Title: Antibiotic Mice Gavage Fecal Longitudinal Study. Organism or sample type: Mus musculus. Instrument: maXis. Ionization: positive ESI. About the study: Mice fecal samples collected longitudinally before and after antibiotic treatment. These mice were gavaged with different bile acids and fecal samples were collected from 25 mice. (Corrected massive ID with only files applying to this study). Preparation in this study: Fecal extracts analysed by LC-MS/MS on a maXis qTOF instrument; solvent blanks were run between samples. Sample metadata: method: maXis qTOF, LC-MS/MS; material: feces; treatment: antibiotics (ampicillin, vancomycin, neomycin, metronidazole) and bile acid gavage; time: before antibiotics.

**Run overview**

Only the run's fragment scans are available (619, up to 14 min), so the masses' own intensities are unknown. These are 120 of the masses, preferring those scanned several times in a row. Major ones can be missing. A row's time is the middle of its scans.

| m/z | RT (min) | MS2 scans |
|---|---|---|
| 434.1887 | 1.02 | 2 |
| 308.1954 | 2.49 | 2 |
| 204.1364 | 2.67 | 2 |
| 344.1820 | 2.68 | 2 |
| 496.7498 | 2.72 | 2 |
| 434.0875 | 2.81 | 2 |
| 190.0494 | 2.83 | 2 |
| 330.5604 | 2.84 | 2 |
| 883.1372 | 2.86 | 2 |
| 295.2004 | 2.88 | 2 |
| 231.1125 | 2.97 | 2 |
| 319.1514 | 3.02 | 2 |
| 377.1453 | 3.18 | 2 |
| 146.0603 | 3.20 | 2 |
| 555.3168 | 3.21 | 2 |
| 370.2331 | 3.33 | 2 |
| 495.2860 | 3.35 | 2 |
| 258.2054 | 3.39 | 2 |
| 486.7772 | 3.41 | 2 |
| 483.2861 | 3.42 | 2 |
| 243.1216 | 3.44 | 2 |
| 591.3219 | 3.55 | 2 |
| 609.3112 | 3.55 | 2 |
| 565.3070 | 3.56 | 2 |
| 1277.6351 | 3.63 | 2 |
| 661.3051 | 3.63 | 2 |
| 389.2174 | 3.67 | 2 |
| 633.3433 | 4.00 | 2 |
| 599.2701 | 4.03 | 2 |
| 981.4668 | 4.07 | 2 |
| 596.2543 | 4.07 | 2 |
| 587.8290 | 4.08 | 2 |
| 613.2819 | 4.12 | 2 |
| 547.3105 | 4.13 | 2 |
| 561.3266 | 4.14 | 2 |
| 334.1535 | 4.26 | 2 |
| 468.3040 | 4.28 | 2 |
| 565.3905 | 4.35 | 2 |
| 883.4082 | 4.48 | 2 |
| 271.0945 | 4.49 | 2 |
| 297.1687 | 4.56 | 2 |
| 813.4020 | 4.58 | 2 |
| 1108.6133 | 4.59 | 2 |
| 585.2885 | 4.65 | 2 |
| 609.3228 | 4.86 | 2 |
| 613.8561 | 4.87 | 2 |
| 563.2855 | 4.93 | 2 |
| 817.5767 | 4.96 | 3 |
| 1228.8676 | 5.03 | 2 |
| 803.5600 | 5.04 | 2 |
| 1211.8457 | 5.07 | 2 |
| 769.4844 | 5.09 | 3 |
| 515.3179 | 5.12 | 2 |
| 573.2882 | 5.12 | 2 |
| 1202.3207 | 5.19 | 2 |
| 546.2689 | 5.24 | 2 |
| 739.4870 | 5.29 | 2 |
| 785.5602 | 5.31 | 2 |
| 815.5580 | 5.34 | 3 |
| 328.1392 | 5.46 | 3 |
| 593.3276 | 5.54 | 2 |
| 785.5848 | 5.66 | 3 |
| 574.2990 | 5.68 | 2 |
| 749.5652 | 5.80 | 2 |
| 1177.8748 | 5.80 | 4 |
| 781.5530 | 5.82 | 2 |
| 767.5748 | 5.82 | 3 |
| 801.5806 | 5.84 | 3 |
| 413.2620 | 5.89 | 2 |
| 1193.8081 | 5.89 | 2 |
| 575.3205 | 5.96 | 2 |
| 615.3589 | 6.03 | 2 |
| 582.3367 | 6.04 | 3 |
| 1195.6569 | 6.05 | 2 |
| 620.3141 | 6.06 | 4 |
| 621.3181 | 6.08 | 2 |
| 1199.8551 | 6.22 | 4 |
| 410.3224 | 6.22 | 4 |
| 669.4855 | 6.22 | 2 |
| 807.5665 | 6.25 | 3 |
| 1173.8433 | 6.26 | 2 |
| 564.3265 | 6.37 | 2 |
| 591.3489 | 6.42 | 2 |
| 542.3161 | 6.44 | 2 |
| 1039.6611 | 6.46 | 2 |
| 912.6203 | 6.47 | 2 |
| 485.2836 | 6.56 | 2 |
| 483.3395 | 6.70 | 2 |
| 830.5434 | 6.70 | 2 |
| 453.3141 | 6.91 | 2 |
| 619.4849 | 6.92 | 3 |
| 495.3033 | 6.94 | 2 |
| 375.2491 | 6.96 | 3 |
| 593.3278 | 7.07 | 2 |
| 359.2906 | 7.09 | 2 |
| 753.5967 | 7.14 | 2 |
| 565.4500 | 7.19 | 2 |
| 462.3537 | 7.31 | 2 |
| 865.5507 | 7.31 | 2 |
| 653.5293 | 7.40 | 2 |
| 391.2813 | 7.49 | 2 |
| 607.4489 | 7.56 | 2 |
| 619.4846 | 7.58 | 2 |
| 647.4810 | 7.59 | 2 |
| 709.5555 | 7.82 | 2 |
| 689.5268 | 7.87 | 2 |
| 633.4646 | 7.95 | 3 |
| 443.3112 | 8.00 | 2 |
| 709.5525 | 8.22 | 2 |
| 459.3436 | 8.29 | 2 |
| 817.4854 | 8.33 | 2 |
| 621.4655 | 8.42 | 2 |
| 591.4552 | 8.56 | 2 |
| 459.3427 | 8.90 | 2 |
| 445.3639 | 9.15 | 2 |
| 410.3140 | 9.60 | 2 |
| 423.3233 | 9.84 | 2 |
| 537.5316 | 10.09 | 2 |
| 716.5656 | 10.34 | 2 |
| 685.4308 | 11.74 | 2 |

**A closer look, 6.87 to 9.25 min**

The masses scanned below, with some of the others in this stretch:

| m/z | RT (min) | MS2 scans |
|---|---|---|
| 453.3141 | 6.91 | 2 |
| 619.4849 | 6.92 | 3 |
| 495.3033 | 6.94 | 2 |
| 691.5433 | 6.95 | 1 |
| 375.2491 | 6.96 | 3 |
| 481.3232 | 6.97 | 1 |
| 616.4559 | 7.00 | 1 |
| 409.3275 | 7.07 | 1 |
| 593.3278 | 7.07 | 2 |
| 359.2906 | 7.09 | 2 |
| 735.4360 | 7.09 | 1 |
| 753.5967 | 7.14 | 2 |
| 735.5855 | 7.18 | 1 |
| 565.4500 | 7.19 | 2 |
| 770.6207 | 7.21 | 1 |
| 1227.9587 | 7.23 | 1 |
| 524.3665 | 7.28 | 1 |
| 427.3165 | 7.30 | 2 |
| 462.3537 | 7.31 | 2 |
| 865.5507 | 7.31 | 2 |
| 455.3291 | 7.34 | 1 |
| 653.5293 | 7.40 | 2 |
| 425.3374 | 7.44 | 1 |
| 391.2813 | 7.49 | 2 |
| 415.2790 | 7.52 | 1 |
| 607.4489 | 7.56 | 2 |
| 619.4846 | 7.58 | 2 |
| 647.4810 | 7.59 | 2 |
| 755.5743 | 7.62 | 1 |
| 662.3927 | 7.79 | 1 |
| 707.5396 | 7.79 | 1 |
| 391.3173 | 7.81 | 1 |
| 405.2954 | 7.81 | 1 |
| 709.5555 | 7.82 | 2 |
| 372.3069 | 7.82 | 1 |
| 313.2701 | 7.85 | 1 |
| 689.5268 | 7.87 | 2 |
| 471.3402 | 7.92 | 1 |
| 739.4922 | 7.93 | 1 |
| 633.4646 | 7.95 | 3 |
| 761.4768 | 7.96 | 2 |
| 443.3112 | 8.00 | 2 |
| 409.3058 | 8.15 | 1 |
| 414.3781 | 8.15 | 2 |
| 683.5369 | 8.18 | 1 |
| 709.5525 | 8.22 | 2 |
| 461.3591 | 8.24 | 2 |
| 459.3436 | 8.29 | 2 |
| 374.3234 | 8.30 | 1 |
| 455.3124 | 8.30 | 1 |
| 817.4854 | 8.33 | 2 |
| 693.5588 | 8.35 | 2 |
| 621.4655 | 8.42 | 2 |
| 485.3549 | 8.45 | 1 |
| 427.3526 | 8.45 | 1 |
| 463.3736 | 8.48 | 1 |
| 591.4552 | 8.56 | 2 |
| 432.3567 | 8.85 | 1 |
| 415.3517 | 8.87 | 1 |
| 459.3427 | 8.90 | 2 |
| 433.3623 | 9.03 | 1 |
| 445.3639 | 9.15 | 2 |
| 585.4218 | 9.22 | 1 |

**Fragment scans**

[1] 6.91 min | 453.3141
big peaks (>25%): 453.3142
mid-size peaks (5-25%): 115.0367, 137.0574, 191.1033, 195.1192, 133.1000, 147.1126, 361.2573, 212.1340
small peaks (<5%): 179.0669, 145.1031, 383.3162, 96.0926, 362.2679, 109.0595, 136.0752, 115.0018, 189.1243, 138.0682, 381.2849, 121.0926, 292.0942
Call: Small ions: 147.1126 C6H15N2O2+, 115.0018 C4H3O4+.

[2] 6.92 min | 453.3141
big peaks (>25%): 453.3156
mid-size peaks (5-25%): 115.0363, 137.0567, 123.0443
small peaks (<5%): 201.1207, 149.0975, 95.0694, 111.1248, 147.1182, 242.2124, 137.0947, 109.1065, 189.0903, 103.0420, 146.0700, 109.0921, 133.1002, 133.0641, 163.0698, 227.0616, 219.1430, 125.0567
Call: Small ions: 133.1002 C10H13+, 123.0443 C7H7O2+.

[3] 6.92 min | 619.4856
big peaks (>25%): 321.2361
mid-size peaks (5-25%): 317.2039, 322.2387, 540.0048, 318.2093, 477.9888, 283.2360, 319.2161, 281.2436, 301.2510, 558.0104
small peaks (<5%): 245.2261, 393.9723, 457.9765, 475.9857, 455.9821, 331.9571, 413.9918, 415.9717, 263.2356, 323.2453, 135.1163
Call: Tentative composition C36H68NaO6+. The call may need more than this one scan. Some main peaks are unassigned, so the spectrum may be mixed.

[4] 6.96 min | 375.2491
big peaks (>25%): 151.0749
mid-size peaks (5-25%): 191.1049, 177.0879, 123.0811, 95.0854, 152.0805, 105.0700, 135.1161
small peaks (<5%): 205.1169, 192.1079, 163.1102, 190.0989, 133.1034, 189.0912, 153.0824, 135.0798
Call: Tentatively CC(=CCCC1(C)CCc2cc(O)c(C)c(C)c2O1)CCCC(C)C(=O)O or a related isomer (C23H34O4, [M+H]+). (p = 0.52).
Possible structures for C23H34O4 [M+H]+ (probability):
  CC(=CCCC1(C)CCc2cc(O)c(C)c(C)c2O1)CCCC(C)C(=O)O (0.49)
  something else (0.51)
Annotated peaks:
  151.0749 C9H11O2+
  135.1161 C10H15+
  123.0811 C8H11O+
  105.0700 C8H9+
  95.0854 C7H11+

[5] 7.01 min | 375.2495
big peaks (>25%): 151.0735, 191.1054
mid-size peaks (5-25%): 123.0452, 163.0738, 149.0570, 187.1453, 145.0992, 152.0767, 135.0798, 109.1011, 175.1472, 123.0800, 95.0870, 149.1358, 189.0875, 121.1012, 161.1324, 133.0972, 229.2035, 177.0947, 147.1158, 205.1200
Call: Small ions: 161.1324 C12H17+, 147.1158 C11H15+, 121.1012 C9H13+, 109.1011 C8H13+.

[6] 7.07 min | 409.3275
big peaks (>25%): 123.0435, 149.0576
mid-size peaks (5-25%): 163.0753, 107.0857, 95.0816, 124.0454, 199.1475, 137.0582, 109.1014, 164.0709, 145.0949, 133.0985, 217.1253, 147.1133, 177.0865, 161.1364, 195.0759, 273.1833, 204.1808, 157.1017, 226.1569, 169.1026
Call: Small ions: 157.1017 C12H13+, 109.1014 C8H13+, 107.0857 C8H11+.

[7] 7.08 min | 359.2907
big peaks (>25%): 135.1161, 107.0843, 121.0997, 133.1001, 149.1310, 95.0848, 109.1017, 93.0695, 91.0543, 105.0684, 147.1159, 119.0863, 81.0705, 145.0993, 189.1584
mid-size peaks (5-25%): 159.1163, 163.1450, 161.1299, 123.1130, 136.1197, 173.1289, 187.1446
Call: The ion is C24H39O2+.

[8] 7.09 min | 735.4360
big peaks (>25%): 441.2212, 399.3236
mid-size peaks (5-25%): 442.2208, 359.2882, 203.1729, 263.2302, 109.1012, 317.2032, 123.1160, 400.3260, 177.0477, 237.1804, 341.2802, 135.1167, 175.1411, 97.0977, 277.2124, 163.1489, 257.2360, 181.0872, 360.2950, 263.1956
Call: Small ions: 163.1489 C12H19+, 135.1167 C10H15+, 123.1160 C9H15+, 109.1012 C8H13+.

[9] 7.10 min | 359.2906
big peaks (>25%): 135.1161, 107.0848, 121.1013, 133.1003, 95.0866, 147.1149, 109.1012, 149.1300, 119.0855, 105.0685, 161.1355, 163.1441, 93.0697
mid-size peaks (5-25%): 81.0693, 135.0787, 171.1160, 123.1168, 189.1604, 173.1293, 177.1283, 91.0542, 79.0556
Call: Precursor ion composition C22H40NaO2+; no structure assigned.
Annotated peaks:
  177.1283 C12H17O+
  135.1161 C10H15+
  135.0787 C7H12NaO+
  133.1003 C10H13+
  123.1168 C9H15+
  121.1013 C9H13+
  119.0855 C9H11+
  109.1012 C8H13+
  107.0848 C8H11+
  93.0697 C7H9+
  91.0542 C7H7+
  81.0693 C6H9+

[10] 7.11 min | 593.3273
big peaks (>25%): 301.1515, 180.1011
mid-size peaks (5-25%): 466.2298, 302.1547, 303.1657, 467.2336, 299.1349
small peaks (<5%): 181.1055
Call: Likely formula C33H44N4O6 ([M+H]+, ion C33H45N4O6+). (p = 0.95). Class: Tetrapyrroles and derivatives.
Possible structures for C33H44N4O6 [M+H]+ (probability):
  Urobilinogen, CCC1=C(C)C(Cc2[nH]c(Cc3[nH]c(CC4NC(=O)C(C)=C4CC)c(C)c3CCC(=O)O)c(CCC(=O)O)c2C)NC1=O (0.45)
  something else (0.55)
Annotated peaks:
  467.2336 C30H31N2O3+
  303.1657 C12H23N4O5+
  299.1349 C12H19N4O5+
  180.1011 C10H14NO2+

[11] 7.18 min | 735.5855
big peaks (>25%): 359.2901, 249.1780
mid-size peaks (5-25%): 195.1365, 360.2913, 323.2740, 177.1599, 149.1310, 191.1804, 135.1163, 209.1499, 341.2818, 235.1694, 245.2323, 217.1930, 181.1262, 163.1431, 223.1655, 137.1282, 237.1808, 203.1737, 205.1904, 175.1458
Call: Small ions: 163.1431 C7H19N2O2+, 135.1163 C10H15+.

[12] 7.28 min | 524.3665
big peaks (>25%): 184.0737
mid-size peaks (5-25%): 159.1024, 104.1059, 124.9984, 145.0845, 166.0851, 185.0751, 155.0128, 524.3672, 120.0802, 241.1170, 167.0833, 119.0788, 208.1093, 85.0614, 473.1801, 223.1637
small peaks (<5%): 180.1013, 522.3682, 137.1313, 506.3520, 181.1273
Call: The ion is C26H55NO7P+. (p = 0.92). Class: Glycerophospholipids. This scan alone may not settle the call.
Annotated peaks:
  524.3672 precursor
  208.1093 C8H19NO3P+
  184.0737 C5H15NO4P+
  180.1013 C10H14NO2+
  167.0833 C6H16O3P+
  166.0851 C9H12NO2+
  137.1313 C10H17+
  120.0802 C8H10N+
  104.1059 C5H14NO+

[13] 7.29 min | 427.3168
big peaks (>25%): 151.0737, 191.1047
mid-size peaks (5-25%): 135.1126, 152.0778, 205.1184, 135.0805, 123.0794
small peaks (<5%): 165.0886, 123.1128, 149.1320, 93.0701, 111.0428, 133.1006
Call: Tentative composition C28H43O3+. This scan alone may not settle the call. Some main peaks are unassigned, so the spectrum may be mixed.

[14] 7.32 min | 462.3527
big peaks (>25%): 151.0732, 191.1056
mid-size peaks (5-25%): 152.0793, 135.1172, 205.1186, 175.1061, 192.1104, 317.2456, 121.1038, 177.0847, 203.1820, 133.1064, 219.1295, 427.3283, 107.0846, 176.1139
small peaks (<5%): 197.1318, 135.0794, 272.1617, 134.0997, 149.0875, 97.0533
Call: Small ions: 135.1172 C10H15+, 107.0846 C8H11+.

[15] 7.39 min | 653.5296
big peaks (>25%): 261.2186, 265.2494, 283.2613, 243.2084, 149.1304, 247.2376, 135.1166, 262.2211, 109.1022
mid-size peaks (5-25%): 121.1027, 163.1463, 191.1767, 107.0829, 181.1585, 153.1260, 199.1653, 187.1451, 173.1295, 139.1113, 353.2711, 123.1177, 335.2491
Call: Small ions: 135.1166 C10H15+.

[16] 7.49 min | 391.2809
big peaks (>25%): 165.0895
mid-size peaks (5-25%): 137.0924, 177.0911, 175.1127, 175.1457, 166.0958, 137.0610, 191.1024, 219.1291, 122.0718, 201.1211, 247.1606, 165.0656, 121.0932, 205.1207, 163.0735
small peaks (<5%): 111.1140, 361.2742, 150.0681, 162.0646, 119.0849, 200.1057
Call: Tentative composition C24H39O4+. This scan alone may not settle the call.

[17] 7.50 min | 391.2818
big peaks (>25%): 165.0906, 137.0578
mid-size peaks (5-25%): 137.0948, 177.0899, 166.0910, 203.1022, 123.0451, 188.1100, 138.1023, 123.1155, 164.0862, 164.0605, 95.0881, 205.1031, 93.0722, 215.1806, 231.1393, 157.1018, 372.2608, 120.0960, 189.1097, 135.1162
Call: Tentatively 9'-Carboxy-alpha-chromanol, Cc1c(C)c2c(c(C)c1O)CCC(C)(CCCC(C)CCCC(C)C(=O)O)O2 (C24H38O4, [M+H]+). This scan alone may not settle the call. (p = 0.50).
Possible structures for C24H38O4 [M+H]+ (probability):
  9'-Carboxy-alpha-chromanol, Cc1c(C)c2c(c(C)c1O)CCC(C)(CCCC(C)CCCC(C)C(=O)O)O2 (0.50)
  something else (0.50)
Annotated peaks:
  177.0899 C11H13O2+
  165.0906 C10H13O2+
  157.1018 C12H13+
  135.1162 C10H15+

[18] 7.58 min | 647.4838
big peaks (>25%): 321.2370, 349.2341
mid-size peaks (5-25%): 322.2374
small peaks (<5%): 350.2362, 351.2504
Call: Candidate ion formulas, none certain: C34H67N2O9+ 0.10.

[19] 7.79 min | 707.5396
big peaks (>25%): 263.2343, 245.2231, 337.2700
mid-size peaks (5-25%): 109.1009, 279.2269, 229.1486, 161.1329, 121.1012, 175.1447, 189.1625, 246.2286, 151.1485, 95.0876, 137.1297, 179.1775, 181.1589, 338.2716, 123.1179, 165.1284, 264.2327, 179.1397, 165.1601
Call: Small ions: 161.1329 C12H17+, 151.1485 C11H19+, 121.1012 C9H13+, 109.1009 C8H13+.

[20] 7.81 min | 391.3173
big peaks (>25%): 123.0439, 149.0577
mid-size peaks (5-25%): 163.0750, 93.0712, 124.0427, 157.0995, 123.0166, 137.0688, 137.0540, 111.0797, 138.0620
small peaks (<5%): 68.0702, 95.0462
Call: Candidate ion formulas, none certain: C23H44NaO3+ 0.09.

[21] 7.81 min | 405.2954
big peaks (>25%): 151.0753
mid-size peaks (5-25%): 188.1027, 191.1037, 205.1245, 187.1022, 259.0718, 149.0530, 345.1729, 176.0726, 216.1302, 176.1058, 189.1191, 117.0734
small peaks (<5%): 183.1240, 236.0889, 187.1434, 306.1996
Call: Candidate ion formulas, none certain: C20H41N2O6+ 0.11.

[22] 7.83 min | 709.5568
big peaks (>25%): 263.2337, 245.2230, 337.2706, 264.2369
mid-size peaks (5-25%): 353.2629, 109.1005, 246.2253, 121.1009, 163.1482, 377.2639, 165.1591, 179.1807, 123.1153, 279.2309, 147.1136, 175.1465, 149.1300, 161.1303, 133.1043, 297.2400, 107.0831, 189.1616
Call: Small ions: 163.1482 C12H19+, 121.1009 C9H13+, 109.1005 C8H13+.

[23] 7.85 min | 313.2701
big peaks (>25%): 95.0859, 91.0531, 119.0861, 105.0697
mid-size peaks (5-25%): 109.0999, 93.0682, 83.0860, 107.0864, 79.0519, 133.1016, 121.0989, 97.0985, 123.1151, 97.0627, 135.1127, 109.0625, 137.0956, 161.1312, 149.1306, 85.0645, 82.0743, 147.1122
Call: Small ions: 107.0864 C8H11+, 105.0697 C8H9+, 95.0859 C7H11+, 83.0860 C6H11+.

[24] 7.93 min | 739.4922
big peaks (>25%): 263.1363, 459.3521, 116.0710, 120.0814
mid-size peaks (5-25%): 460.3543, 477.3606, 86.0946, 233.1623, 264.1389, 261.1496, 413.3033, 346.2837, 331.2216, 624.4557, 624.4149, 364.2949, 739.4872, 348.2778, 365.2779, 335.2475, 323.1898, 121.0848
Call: Small ions: 120.0814 C8H10N+, 116.0710 C5H10NO2+. Often a marker: 120.0814 (phenylalanine immonium); isomers are possible.

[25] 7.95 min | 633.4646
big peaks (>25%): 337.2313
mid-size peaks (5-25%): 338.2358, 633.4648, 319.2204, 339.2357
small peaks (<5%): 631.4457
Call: Tentative composition C36H66NaO7+. This scan alone may not settle the call. Some main peaks are unassigned, so the spectrum may be mixed.

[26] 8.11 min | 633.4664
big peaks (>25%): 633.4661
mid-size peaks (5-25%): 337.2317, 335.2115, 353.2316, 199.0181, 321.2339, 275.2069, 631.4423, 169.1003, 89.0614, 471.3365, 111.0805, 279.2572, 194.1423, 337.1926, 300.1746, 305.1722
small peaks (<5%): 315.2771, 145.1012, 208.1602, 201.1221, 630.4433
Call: Tentative composition C36H66NaO7+. This scan alone may not settle the call.

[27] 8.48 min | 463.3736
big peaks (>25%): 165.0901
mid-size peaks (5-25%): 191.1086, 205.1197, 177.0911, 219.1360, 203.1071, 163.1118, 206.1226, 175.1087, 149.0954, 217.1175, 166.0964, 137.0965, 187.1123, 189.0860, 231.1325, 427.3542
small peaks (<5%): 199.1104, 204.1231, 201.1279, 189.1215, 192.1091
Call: Likely formula C29H50O4 ([M+H]+, ion C29H51O4+). (p = 0.94). Class: Prenol lipids.
Possible structures for C29H50O4 [M+H]+ (probability):
  Cc1c(C)c2c(c(C)c1O)CCC(C)(CCCC(C)CCCC(C)(O)CCCC(C)(C)O)O2 (0.22)
  Cc1c(C)c2c(c(C)c1O)CCC(C)(CCCC(C)CC(O)CC(C)CCCC(C)(C)O)O2 (0.05)
  CC1=C(C)C(=O)C(CCC(C)(O)CCCC(C)CCCC(C)CCCC(C)CO)=C(C)C1=O (0.04)
  something else (0.69)
Annotated peaks:
  427.3542 C29H47O2+
  203.1071 C13H15O2+
  201.1279 C14H17O+
  199.1104 C14H15O+
  187.1123 C13H15O+
  177.0911 C11H13O2+
  165.0901 C10H13O2+
  163.1118 C11H15O+
  149.0954 C10H13O+
  137.0965 C9H13O+

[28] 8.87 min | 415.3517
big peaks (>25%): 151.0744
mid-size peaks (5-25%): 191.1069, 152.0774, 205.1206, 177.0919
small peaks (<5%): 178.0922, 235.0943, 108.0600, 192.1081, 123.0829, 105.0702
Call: Candidate ion formulas, none certain: C23H47N2O4+ 0.41.

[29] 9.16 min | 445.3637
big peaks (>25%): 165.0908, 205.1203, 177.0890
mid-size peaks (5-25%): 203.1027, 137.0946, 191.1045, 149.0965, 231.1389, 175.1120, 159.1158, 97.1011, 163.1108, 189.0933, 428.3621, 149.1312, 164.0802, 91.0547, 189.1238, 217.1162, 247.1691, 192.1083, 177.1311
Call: The ion is C29H49O3+. (p = 1.00).
Annotated peaks:
  247.1691 C16H23O2+
  231.1389 C15H19O2+
  175.1120 C12H15O+
  165.0908 C10H13O2+
  163.1108 C11H15O+
  159.1158 C12H15+
  149.0965 C10H13O+
  97.1011 C7H13+
  91.0547 C7H7+

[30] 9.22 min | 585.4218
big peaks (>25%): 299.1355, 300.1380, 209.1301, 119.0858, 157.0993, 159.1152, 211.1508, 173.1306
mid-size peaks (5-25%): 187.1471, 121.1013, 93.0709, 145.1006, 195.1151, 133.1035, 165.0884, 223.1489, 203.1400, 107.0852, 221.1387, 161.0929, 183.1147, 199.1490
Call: Small ions: 145.1006 C11H13+, 121.1013 C9H13+, 119.0858 C9H11+, 107.0852 C8H11+.

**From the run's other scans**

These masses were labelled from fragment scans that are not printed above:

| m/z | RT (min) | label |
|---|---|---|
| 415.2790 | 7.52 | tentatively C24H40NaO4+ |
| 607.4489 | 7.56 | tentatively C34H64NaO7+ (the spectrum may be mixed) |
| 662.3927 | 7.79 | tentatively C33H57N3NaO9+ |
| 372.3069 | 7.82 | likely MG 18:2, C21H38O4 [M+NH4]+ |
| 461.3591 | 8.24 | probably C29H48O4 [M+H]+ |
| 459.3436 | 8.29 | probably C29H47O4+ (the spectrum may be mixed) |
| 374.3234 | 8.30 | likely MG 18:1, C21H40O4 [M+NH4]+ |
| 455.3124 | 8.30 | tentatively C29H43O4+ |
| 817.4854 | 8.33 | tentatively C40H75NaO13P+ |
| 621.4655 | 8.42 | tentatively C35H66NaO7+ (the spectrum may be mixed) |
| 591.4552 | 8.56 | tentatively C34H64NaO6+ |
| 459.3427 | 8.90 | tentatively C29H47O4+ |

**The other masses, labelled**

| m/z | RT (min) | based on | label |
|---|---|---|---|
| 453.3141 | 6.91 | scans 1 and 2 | unlabelled |
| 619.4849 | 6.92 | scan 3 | tentatively C36H68NaO6+ (the spectrum may be mixed) |
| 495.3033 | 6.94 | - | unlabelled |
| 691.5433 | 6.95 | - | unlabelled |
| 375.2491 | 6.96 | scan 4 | tentatively CC(=CCCC1(C)CCc2cc(O)c(C)c(C)c2O1)CCCC(C)C(=O)O or an isomer, C23H34O4 [M+H]+ |
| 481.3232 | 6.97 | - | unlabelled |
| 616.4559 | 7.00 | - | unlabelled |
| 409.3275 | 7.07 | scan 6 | unlabelled |
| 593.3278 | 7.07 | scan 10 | probably C33H44N4O6 [M+H]+ |
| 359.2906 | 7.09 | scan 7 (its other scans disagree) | probably C24H39O2+ |
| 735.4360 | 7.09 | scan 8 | unlabelled |
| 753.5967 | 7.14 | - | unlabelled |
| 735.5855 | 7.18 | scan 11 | unlabelled |
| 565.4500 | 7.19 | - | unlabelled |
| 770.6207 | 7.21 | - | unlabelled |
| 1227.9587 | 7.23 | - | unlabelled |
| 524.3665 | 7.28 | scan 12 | probably C26H55NO7P+ |
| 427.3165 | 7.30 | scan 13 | tentatively C28H43O3+ (the spectrum may be mixed) |
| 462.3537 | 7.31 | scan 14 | unlabelled |
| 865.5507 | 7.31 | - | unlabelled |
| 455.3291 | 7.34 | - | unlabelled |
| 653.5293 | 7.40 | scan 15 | unlabelled |
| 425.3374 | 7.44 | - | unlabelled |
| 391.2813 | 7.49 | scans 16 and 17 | tentatively 9'-Carboxy-alpha-chromanol, C24H38O4 [M+H]+ |
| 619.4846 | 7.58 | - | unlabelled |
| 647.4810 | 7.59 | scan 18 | unlabelled |
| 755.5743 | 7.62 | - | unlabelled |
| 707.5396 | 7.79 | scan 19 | unlabelled |
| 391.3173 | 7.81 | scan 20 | unlabelled |
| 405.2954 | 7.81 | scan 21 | unlabelled |
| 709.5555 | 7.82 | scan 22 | unlabelled |
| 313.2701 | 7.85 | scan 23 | unlabelled |
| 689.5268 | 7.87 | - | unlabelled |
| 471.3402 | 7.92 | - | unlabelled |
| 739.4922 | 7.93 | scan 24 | unlabelled |
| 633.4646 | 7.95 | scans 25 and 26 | tentatively C36H66NaO7+ (the spectrum may be mixed) |
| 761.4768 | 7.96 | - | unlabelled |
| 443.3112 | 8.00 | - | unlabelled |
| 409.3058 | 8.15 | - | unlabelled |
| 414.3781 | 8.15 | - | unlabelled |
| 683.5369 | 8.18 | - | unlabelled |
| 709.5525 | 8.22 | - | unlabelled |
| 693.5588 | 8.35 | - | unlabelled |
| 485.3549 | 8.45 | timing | probably [M+Na]+ of the molecule that gives 463.3736 (C29H50O4) |
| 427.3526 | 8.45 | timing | probably [M+H-2H2O]+ of the molecule that gives 463.3736 (C29H50O4) |
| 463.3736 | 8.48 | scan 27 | probably C29H50O4 [M+H]+ |
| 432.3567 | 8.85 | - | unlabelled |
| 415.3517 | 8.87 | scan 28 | unlabelled |
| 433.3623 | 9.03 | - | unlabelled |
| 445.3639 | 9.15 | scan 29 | C29H49O3+ |
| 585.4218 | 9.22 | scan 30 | unlabelled |

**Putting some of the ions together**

- At 8.48 min, 3 masses probably come from one molecule, C29H50O4: 463.3736 [M+H]+, 485.3549 [M+Na]+ and 427.3526 [M+H-2H2O]+.